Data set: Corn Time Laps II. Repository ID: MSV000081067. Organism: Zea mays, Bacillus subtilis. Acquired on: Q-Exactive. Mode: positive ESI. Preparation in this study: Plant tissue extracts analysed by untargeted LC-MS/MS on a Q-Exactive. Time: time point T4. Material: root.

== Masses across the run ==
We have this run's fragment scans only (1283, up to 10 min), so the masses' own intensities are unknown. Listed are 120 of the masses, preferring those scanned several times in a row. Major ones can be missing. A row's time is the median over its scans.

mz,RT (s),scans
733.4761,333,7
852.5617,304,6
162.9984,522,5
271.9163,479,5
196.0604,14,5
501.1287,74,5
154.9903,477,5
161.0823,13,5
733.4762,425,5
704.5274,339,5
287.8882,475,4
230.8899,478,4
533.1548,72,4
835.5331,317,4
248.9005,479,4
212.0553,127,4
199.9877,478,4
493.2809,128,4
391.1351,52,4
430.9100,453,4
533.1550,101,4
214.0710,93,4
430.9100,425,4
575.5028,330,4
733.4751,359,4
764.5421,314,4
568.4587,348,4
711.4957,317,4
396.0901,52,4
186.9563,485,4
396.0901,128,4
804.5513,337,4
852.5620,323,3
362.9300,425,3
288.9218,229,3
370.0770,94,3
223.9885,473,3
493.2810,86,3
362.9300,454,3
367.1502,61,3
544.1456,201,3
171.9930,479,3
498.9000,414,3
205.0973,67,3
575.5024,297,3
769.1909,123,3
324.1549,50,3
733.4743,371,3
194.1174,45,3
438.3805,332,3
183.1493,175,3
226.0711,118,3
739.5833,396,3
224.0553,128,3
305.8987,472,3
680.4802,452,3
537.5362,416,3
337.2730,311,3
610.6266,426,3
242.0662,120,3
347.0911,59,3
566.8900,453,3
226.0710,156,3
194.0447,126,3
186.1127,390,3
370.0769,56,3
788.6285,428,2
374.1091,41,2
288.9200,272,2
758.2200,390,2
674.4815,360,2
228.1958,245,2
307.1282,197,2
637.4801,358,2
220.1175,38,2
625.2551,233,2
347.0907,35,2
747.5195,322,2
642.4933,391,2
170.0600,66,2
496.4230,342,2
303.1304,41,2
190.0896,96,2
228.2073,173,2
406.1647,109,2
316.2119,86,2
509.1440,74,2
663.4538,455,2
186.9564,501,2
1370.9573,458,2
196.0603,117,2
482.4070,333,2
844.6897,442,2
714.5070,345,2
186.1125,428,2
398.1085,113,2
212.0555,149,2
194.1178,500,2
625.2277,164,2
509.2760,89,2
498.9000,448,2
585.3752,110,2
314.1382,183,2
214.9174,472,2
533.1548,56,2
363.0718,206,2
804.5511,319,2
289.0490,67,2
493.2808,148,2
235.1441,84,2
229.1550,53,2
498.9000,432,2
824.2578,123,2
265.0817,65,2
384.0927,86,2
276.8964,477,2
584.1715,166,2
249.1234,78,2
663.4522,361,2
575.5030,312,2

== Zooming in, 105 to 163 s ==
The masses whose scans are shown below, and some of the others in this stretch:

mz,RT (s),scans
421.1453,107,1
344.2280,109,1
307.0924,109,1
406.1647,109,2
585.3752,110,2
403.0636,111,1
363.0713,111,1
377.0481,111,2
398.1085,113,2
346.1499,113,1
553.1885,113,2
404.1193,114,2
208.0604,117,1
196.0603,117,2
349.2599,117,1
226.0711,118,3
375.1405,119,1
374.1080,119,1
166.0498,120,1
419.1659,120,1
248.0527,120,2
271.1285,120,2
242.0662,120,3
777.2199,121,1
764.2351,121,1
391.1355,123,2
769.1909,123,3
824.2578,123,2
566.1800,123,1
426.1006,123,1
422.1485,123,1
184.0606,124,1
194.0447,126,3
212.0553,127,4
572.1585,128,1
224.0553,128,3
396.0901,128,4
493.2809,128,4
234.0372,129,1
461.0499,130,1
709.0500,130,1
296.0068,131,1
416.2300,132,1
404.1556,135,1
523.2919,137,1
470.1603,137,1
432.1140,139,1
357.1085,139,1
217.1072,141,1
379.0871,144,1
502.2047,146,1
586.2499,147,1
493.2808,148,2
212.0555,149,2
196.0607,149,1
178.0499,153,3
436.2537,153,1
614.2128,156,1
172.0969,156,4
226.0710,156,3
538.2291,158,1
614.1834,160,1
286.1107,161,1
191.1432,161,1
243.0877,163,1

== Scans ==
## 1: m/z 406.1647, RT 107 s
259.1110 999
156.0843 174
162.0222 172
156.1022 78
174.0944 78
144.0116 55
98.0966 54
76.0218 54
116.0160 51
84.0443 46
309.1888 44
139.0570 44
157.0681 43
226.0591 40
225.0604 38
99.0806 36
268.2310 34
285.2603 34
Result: Ion C16H28N3O7S+, likely [M+H]+ of C16H27N3O7S; structure open. Estimated probability 0.92. Likely class: Carboxylic acids and derivatives.
Peak assignments: 76.0218 C2H6NS+ | 84.0443 C4H6NO+ | 98.0966 C6H12N+ | 116.0160 C4H6NOS+ | 139.0570 C8H11S+ | 144.0116 C5H6NO2S+ | 156.0843 C8H14NS+ | 156.1022 C8H14NO2+ | 157.0681 C8H13OS+ | 162.0222 C5H8NO3S+ | 174.0944 C8H16NOS+ | 259.1110 C11H19N2O3S+
Ranked candidates for C16H27N3O7S [M+H]+: CCCC(CC=O)SCC(NC(=O)CCC(N)C(=O)O)C(=O)NCC(=O)O 37% | other 63%

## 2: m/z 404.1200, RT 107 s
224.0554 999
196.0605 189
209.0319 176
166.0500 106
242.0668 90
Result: Ion C16H22NO11+, likely [M+H]+ of C16H21NO11; structure open. Estimated probability 0.99.
Peak assignments: 166.0500 C8H8NO3+ | 196.0605 C9H10NO4+ | 209.0319 C9H7NO5+• | 224.0554 C10H10NO5+ | 242.0668 C10H12NO6+

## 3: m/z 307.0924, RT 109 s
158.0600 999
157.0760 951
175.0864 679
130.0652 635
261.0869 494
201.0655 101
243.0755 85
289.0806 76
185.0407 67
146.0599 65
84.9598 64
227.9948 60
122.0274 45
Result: Ion C14H15N2O6+, likely [M+H]+ of C14H14N2O6; structure open. Estimated probability 0.98.
Peak assignments: 130.0652 C9H8N+ | 146.0599 C9H8NO+ | 157.0760 C10H9N2+ | 158.0600 C10H8NO+ | 175.0864 C10H11N2O+ | 201.0655 C11H9N2O2+ | 243.0755 C13H11N2O3+ | 261.0869 C13H13N2O4+ | 289.0806 C14H13N2O5+

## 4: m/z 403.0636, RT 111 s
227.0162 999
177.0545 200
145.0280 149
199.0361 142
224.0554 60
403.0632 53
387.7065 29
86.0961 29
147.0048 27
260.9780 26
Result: Ion C17H16NaO10+, likely [M+Na]+ of C17H16O10; structure open. Estimated probability 0.98.
Peak assignments: 145.0280 C9H5O2+ | 177.0545 C10H9O3+ | 199.0361 C10H8NaO3+ | 227.0162 C7H8NaO7+ | 403.0632 precursor

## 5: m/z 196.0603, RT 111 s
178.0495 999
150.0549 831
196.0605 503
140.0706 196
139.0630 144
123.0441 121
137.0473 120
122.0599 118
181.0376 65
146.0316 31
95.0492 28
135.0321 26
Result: Level 3: related to the [M+H]+ ion of DIBOA, O=C1C(O)Oc2ccccc2N1O, with +CH2 (+14.0157 Da). Likely C9H9NO4, observed as [M+H]+. Treat the relationship as a lead only.
Peak assignments: 95.0492 C6H7O+ | 122.0599 C7H8NO+ | 123.0441 C7H7O2+ | 137.0473 C7H7NO2+• | 150.0549 C8H8NO2+ | 178.0495 C9H8NO3+ | 196.0605 precursor

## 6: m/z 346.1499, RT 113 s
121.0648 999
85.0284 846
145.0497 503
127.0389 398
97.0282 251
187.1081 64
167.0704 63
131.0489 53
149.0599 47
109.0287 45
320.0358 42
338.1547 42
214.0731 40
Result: Ion C15H24NO8+, likely [M+NH4]+ of C15H20O8; structure open. Estimated probability 0.97.
Peak assignments: 85.0284 C4H5O2+ | 97.0282 C5H5O2+ | 109.0287 C6H5O2+ | 121.0648 C8H9O+ | 127.0389 C6H7O3+ | 131.0489 C9H7O+ | 145.0497 C6H9O4+ | 149.0599 C9H9O2+ | 167.0704 C9H11O3+
Ranked candidates for C15H20O8 [M+NH4]+: 3-phenyllactyl-glucose, O=C(OC1OC(CO)C(O)C(O)C1O)C(O)Cc1ccccc1 14% | O=C(O)C(Cc1ccccc1)OC1OC(CO)C(O)C(O)C1O (in silico) 6% | O=C(O)C(COC1OC(CO)C(O)C(O)C1O)c1ccccc1 3% | other 77%

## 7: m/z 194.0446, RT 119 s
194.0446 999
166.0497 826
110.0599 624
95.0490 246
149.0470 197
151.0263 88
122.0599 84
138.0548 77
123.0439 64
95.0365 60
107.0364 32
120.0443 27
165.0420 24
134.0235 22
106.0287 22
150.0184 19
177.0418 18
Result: Level 3: related to the [M+H]+ ion of Coixol, COc1ccc2[nH]c(=O)oc2c1, with +CO (+27.9949 Da). Likely C9H7NO4, observed as [M+H]+. The formula is firmer than the structure.
Peak assignments: 95.0490 C6H7O+ | 106.0287 C6H4NO+ | 110.0599 C6H8NO+ | 122.0599 C7H8NO+ | 123.0439 C7H7O2+ | 134.0235 C7H4NO2+ | 138.0548 C7H8NO2+ | 151.0263 C7H5NO3+• | 166.0497 C8H8NO3+ | 194.0446 precursor

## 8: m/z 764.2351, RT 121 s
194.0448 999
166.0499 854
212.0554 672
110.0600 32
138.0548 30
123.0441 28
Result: [2M+NH4]+ of C15H19NO10; a weak lead is DIMBOA + O-Hex, COc1ccc2c(c1)OC(OC1OC(CO)C(O)C(O)C1O)C(=O)N2O or something close to it. This ion alone may not settle the call. Estimated probability 0.54.
Peak assignments: 166.0499 C8H8NO3+ | 194.0448 C9H8NO4+ | 212.0554 C9H10NO5+

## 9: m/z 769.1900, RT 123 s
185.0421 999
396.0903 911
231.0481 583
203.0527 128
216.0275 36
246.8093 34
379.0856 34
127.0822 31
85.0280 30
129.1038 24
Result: Appears at about the same time as scan 8, and together they fit one molecule, C15H19NO10, as [2M+NH4]+ there and [2M+Na]+ here. The ion is then C30H38N2NaO20+.
Peak assignments: 185.0421 C6H10NaO5+ | 203.0527 C6H12NaO6+ | 231.0481 C7H12NaO7+ | 396.0903 C15H19NNaO10+

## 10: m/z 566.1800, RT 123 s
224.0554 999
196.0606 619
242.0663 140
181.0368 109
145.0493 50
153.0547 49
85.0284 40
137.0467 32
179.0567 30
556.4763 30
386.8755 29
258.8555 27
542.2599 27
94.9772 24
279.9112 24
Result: Formula candidates: C33H28NO8+, score 0.31.

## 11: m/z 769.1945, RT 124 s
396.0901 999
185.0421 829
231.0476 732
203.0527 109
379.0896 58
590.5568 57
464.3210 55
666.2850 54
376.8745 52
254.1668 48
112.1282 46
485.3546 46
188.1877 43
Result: Appears at about the same time as scan 8, and together they fit one molecule, C15H19NO10, as [2M+NH4]+ there and [2M+Na]+ here. The ion is then C30H38N2NaO20+.
Peak assignments: 185.0421 C6H10NaO5+ | 203.0527 C6H12NaO6+ | 231.0476 C7H12NaO7+ | 379.0896 C18H16N2NaO6+ | 396.0901 C15H19NNaO10+

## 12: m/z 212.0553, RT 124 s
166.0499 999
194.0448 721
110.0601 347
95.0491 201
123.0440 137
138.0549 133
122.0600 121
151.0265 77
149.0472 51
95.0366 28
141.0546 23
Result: Composition C9H10NO5+; not identified further. Estimated probability 1.00. Likely class: Benzoxazines.
Peak assignments: 95.0491 C6H7O+ | 110.0601 C6H8NO+ | 122.0600 C7H8NO+ | 123.0440 C7H7O2+ | 138.0549 C7H8NO2+ | 166.0499 C8H8NO3+ | 194.0448 C9H8NO4+

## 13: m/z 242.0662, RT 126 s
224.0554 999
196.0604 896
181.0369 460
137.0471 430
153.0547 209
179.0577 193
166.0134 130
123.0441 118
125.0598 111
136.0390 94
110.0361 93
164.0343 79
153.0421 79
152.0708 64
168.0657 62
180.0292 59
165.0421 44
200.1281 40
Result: Composition C10H12NO6+; not identified further. Estimated probability 1.00.
Peak assignments: 123.0441 C7H7O2+ | 125.0598 C7H9O2+ | 136.0390 C7H6NO2+ | 137.0471 C7H7NO2+• | 152.0708 C8H10NO2+ | 153.0547 C8H9O3+ | 164.0343 C8H6NO3+ | 166.0134 C7H4NO4+ | 168.0657 C8H10NO3+ | 179.0577 C9H9NO3+• | 180.0292 C8H6NO4+ | 181.0369 C8H7NO4+• | 196.0604 C9H10NO4+ | 224.0554 C10H10NO5+

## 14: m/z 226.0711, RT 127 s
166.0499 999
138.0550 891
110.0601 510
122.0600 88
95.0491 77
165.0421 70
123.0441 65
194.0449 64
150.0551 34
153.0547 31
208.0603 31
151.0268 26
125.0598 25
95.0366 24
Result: Level 3: C10H11NO5 | [M+H]+ | HDMBOA or isomer | COc1ccc2c(c1)OC(O)C(=O)N2OC.
Peak assignments: 110.0601 C6H8NO+ | 122.0600 C7H8NO+ | 138.0550 C7H8NO2+ | 150.0551 C8H8NO2+ | 166.0499 C8H8NO3+

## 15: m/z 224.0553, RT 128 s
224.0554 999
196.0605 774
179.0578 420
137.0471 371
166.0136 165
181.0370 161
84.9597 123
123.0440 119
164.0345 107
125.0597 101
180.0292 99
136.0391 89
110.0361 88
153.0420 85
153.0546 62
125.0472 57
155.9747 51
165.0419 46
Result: Composition C10H10NO5+; not identified further. Estimated probability 1.00.
Peak assignments: 110.0361 C6H6O2+• | 123.0440 C7H7O2+ | 125.0597 C7H9O2+ | 136.0391 C7H6NO2+ | 137.0471 C7H7NO2+• | 153.0420 C7H7NO3+• | 153.0546 C8H9O3+ | 164.0345 C8H6NO3+ | 166.0136 C7H4NO4+ | 179.0578 C9H9NO3+• | 180.0292 C8H6NO4+ | 181.0370 C8H7NO4+• | 196.0605 C9H10NO4+ | 224.0554 precursor

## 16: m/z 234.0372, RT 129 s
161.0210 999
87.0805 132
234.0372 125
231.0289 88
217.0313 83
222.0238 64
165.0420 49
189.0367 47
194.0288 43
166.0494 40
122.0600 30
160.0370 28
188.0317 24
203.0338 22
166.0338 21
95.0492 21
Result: [M+Na]+ of C9H9NO5, probably DIMBOA, COc1ccc2c(c1)OC(O)C(=O)N2O. This ion alone may not settle the call. Estimated probability 0.75.
Peak assignments: 161.0210 C7H6NaO3+ | 234.0372 precursor

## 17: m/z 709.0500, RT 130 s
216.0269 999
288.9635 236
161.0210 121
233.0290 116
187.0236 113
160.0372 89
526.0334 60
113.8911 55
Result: Formula candidates: C26H22NaO22+, score 0.17.

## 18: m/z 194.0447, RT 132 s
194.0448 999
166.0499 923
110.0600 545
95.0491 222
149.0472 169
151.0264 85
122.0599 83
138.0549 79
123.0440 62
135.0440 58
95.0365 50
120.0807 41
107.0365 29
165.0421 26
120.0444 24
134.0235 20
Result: Composition C9H8NO4+; not identified further. Estimated probability 1.00.
Peak assignments: 95.0491 C6H7O+ | 110.0600 C6H8NO+ | 122.0599 C7H8NO+ | 123.0440 C7H7O2+ | 135.0440 C8H7O2+ | 138.0549 C7H8NO2+ | 149.0472 C8H7NO2+• | 166.0499 C8H8NO3+ | 194.0448 precursor

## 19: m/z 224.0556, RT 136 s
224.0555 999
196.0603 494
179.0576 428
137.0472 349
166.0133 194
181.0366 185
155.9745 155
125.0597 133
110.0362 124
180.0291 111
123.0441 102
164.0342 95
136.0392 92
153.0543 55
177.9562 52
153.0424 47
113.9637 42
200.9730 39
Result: Composition C10H10NO5+; not identified further. Estimated probability 1.00.
Peak assignments: 110.0362 C6H6O2+• | 123.0441 C7H7O2+ | 125.0597 C7H9O2+ | 136.0392 C7H6NO2+ | 137.0472 C7H7NO2+• | 153.0543 C8H9O3+ | 164.0342 C8H6NO3+ | 166.0133 C7H4NO4+ | 179.0576 C9H9NO3+• | 180.0291 C8H6NO4+ | 181.0366 C8H7NO4+• | 196.0603 C9H10NO4+ | 224.0555 precursor

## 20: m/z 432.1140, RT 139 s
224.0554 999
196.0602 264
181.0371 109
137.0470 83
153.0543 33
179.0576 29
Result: Composition C17H22NO12+; not identified further. Estimated probability 0.98.
Peak assignments: 181.0371 C8H7NO4+• | 196.0602 C9H10NO4+ | 224.0554 C10H10NO5+

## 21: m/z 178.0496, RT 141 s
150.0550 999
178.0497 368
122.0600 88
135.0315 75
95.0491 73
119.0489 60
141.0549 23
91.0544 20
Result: Composition C9H8NO3+; not identified further. Estimated probability 1.00.
Peak assignments: 95.0491 C6H7O+ | 119.0489 C8H7O+ | 122.0600 C7H8NO+ | 150.0550 C8H8NO2+ | 178.0497 precursor

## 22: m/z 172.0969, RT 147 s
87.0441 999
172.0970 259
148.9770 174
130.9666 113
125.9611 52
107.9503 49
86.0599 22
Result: Composition C8H14NO3+; not identified further. Possibly formed in the source. Estimated probability 0.97.
Peak assignments: 87.0441 C4H7O2+ | 172.0970 precursor

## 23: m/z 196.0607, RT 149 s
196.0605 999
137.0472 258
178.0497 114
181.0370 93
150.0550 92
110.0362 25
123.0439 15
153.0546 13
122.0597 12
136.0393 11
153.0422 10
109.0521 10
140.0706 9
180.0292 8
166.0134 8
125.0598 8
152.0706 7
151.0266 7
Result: Composition C9H10NO4+; not identified further. Estimated probability 1.00.
Peak assignments: 122.0597 C7H8NO+ | 123.0439 C7H7O2+ | 136.0393 C7H6NO2+ | 137.0472 C7H7NO2+• | 150.0550 C8H8NO2+ | 153.0546 C8H9O3+ | 178.0497 C9H8NO3+ | 181.0370 C8H7NO4+• | 196.0605 precursor

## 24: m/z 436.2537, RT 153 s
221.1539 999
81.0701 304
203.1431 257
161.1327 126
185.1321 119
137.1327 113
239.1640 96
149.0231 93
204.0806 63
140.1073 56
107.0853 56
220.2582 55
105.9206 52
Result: Ion C20H38NO9+, likely [M+NH4]+ of C20H34O9; structure open. Estimated probability 0.97.
Peak assignments: 81.0701 C6H9+ | 107.0853 C8H11+ | 137.1327 C10H17+ | 149.0231 C8H5O3+ | 161.1327 C12H17+ | 185.1321 C14H17+ | 203.1431 C14H19O+ | 204.0806 C15H10N+ | 221.1539 C14H21O2+ | 239.1640 C14H23O3+
Ranked candidates for C20H34O9 [M+NH4]+: CCC=CCC=CCC(O)C(CCCC(=O)O)OC1OC(CO)C(O)C(O)C1O 12% | CC(C)(OC1OC(CO)C(O)C(O)C1O)C1CCC2(CO)C(O)CCC(=O)C2C1 5% | other 83%

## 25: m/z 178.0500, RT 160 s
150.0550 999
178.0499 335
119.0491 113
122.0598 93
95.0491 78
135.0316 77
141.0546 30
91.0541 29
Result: Ion C9H8NO3+, likely [M+H]+ of C9H7NO3; structure open. Estimated probability 0.81.
Peak assignments: 95.0491 C6H7O+ | 119.0491 C8H7O+ | 122.0598 C7H8NO+ | 150.0550 C8H8NO2+ | 178.0499 precursor
Ranked candidates for C9H7NO3 [M+H]+: 5-Methoxyisatin, COc1ccc2c(c1)C(=O)C(=O)N2 18% | other 82%

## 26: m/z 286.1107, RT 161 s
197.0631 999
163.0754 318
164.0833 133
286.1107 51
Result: Ion C13H20NO4S+; neutral C13H19NO4S, RDBE 5; structure open.
Peak assignments: 163.0754 C10H11O2+ | 164.0833 C10H12O2+• | 197.0631 C10H13O2S+ | 286.1107 precursor

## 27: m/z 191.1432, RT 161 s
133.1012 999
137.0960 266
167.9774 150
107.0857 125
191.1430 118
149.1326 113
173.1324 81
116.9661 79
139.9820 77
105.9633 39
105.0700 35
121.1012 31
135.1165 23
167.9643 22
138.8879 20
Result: Composition C13H19O+; not identified further. Estimated probability 1.00.
Peak assignments: 107.0857 C8H11+ | 133.1012 C10H13+ | 137.0960 C9H13O+ | 149.1326 C11H17+ | 173.1324 C13H17+ | 191.1430 precursor

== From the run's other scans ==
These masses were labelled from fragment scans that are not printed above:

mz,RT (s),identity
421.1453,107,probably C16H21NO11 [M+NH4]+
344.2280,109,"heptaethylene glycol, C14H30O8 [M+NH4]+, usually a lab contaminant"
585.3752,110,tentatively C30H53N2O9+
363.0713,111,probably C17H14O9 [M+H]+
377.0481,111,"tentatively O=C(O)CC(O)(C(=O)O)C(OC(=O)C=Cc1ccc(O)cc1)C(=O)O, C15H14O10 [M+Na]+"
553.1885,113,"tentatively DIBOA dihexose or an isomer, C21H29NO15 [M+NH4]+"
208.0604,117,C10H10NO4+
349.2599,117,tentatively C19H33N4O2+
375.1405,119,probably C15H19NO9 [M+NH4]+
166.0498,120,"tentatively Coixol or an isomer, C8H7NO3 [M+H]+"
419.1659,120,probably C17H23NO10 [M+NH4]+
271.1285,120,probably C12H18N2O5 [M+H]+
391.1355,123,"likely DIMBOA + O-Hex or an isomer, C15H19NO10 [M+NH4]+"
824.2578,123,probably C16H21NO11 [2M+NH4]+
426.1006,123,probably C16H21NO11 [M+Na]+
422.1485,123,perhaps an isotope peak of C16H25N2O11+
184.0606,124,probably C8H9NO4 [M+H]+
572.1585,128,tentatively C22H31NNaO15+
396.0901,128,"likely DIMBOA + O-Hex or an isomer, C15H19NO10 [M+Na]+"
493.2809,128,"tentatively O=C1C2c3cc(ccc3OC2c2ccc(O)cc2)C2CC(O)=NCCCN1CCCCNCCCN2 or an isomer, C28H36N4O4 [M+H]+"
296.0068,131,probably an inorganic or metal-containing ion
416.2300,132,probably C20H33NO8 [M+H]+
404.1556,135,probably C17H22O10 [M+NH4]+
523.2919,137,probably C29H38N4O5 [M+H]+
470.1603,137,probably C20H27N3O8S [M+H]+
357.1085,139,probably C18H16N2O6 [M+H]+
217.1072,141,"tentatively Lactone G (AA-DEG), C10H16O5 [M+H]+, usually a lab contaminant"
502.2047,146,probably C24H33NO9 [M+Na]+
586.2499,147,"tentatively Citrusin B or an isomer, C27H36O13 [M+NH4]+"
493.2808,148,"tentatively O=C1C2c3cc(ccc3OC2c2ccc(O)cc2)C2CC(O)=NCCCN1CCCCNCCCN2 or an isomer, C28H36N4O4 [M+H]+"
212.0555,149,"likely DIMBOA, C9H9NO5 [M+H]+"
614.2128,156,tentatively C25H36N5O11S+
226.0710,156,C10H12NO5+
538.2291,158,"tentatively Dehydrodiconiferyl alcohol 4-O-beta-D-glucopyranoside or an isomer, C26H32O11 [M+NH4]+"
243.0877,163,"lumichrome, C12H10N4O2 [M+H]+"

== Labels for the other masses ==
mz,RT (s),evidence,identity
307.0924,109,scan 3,probably C14H14N2O6 [M+H]+
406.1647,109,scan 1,probably C16H27N3O7S [M+H]+
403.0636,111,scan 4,probably C17H16O10 [M+Na]+
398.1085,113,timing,probably [M+NH4]+ of the molecule that gives 403.0636 (C17H16O10)
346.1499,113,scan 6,probably C15H20O8 [M+NH4]+
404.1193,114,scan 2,probably C16H21NO11 [M+H]+
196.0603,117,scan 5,probably C9H9NO4 [M+H]+
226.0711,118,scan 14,"tentatively HDMBOA or an isomer, C10H11NO5 [M+H]+"
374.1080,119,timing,probably [M+H]+ of the molecule that gives 391.1355 (likely DIMBOA + O-Hex or an isomer)
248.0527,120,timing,probably [M+Na]+ of the molecule that gives 226.0711 (tentatively HDMBOA or an isomer)
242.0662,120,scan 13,C10H12NO6+
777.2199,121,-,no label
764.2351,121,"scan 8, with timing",probably [2M+NH4]+ of the molecule that gives 391.1355 (likely DIMBOA + O-Hex or an isomer)
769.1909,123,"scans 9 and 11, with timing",probably [2M+Na]+ of the molecule that gives 391.1355 (likely DIMBOA + O-Hex or an isomer)
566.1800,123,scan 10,no label
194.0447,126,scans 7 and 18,probably C9H7NO4 [M+H]+
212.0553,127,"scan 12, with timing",probably [M+H]+ of the molecule that gives 234.0372 (likely DIMBOA)
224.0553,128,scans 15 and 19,C10H10NO5+
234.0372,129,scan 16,"likely DIMBOA, C9H9NO5 [M+Na]+"
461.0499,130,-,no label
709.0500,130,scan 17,no label
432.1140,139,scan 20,C17H22NO12+
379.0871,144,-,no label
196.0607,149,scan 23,C9H10NO4+
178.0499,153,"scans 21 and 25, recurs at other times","probably C9H7NO3 [M+H]+ (perhaps background, or a peak's tail)"
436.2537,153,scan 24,probably C20H34O9 [M+NH4]+
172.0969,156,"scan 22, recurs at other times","probably C8H14NO3+ (perhaps background, or a peak's tail)"
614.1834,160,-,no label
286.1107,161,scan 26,C13H20NO4S+
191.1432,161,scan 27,C13H19O+

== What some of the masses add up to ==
- At 111 s, 2 masses probably come from one molecule, C17H16O10: 403.0636 [M+Na]+ and 398.1085 [M+NH4]+.
- At 118 s, 2 masses probably come from one molecule, tentatively HDMBOA or an isomer (C10H11NO5): 226.0711 [M+H]+ and 248.0527 [M+Na]+.
- At 123 s, 4 masses probably come from one molecule, likely DIMBOA + O-Hex or an isomer (C15H19NO10): 391.1355 [M+NH4]+, 374.1080 [M+H]+, 769.1909 [2M+Na]+ and 764.2351 [2M+NH4]+.
- At 129 s, 2 masses probably come from one molecule, likely DIMBOA (C9H9NO5): 234.0372 [M+Na]+ and 212.0553 [M+H]+.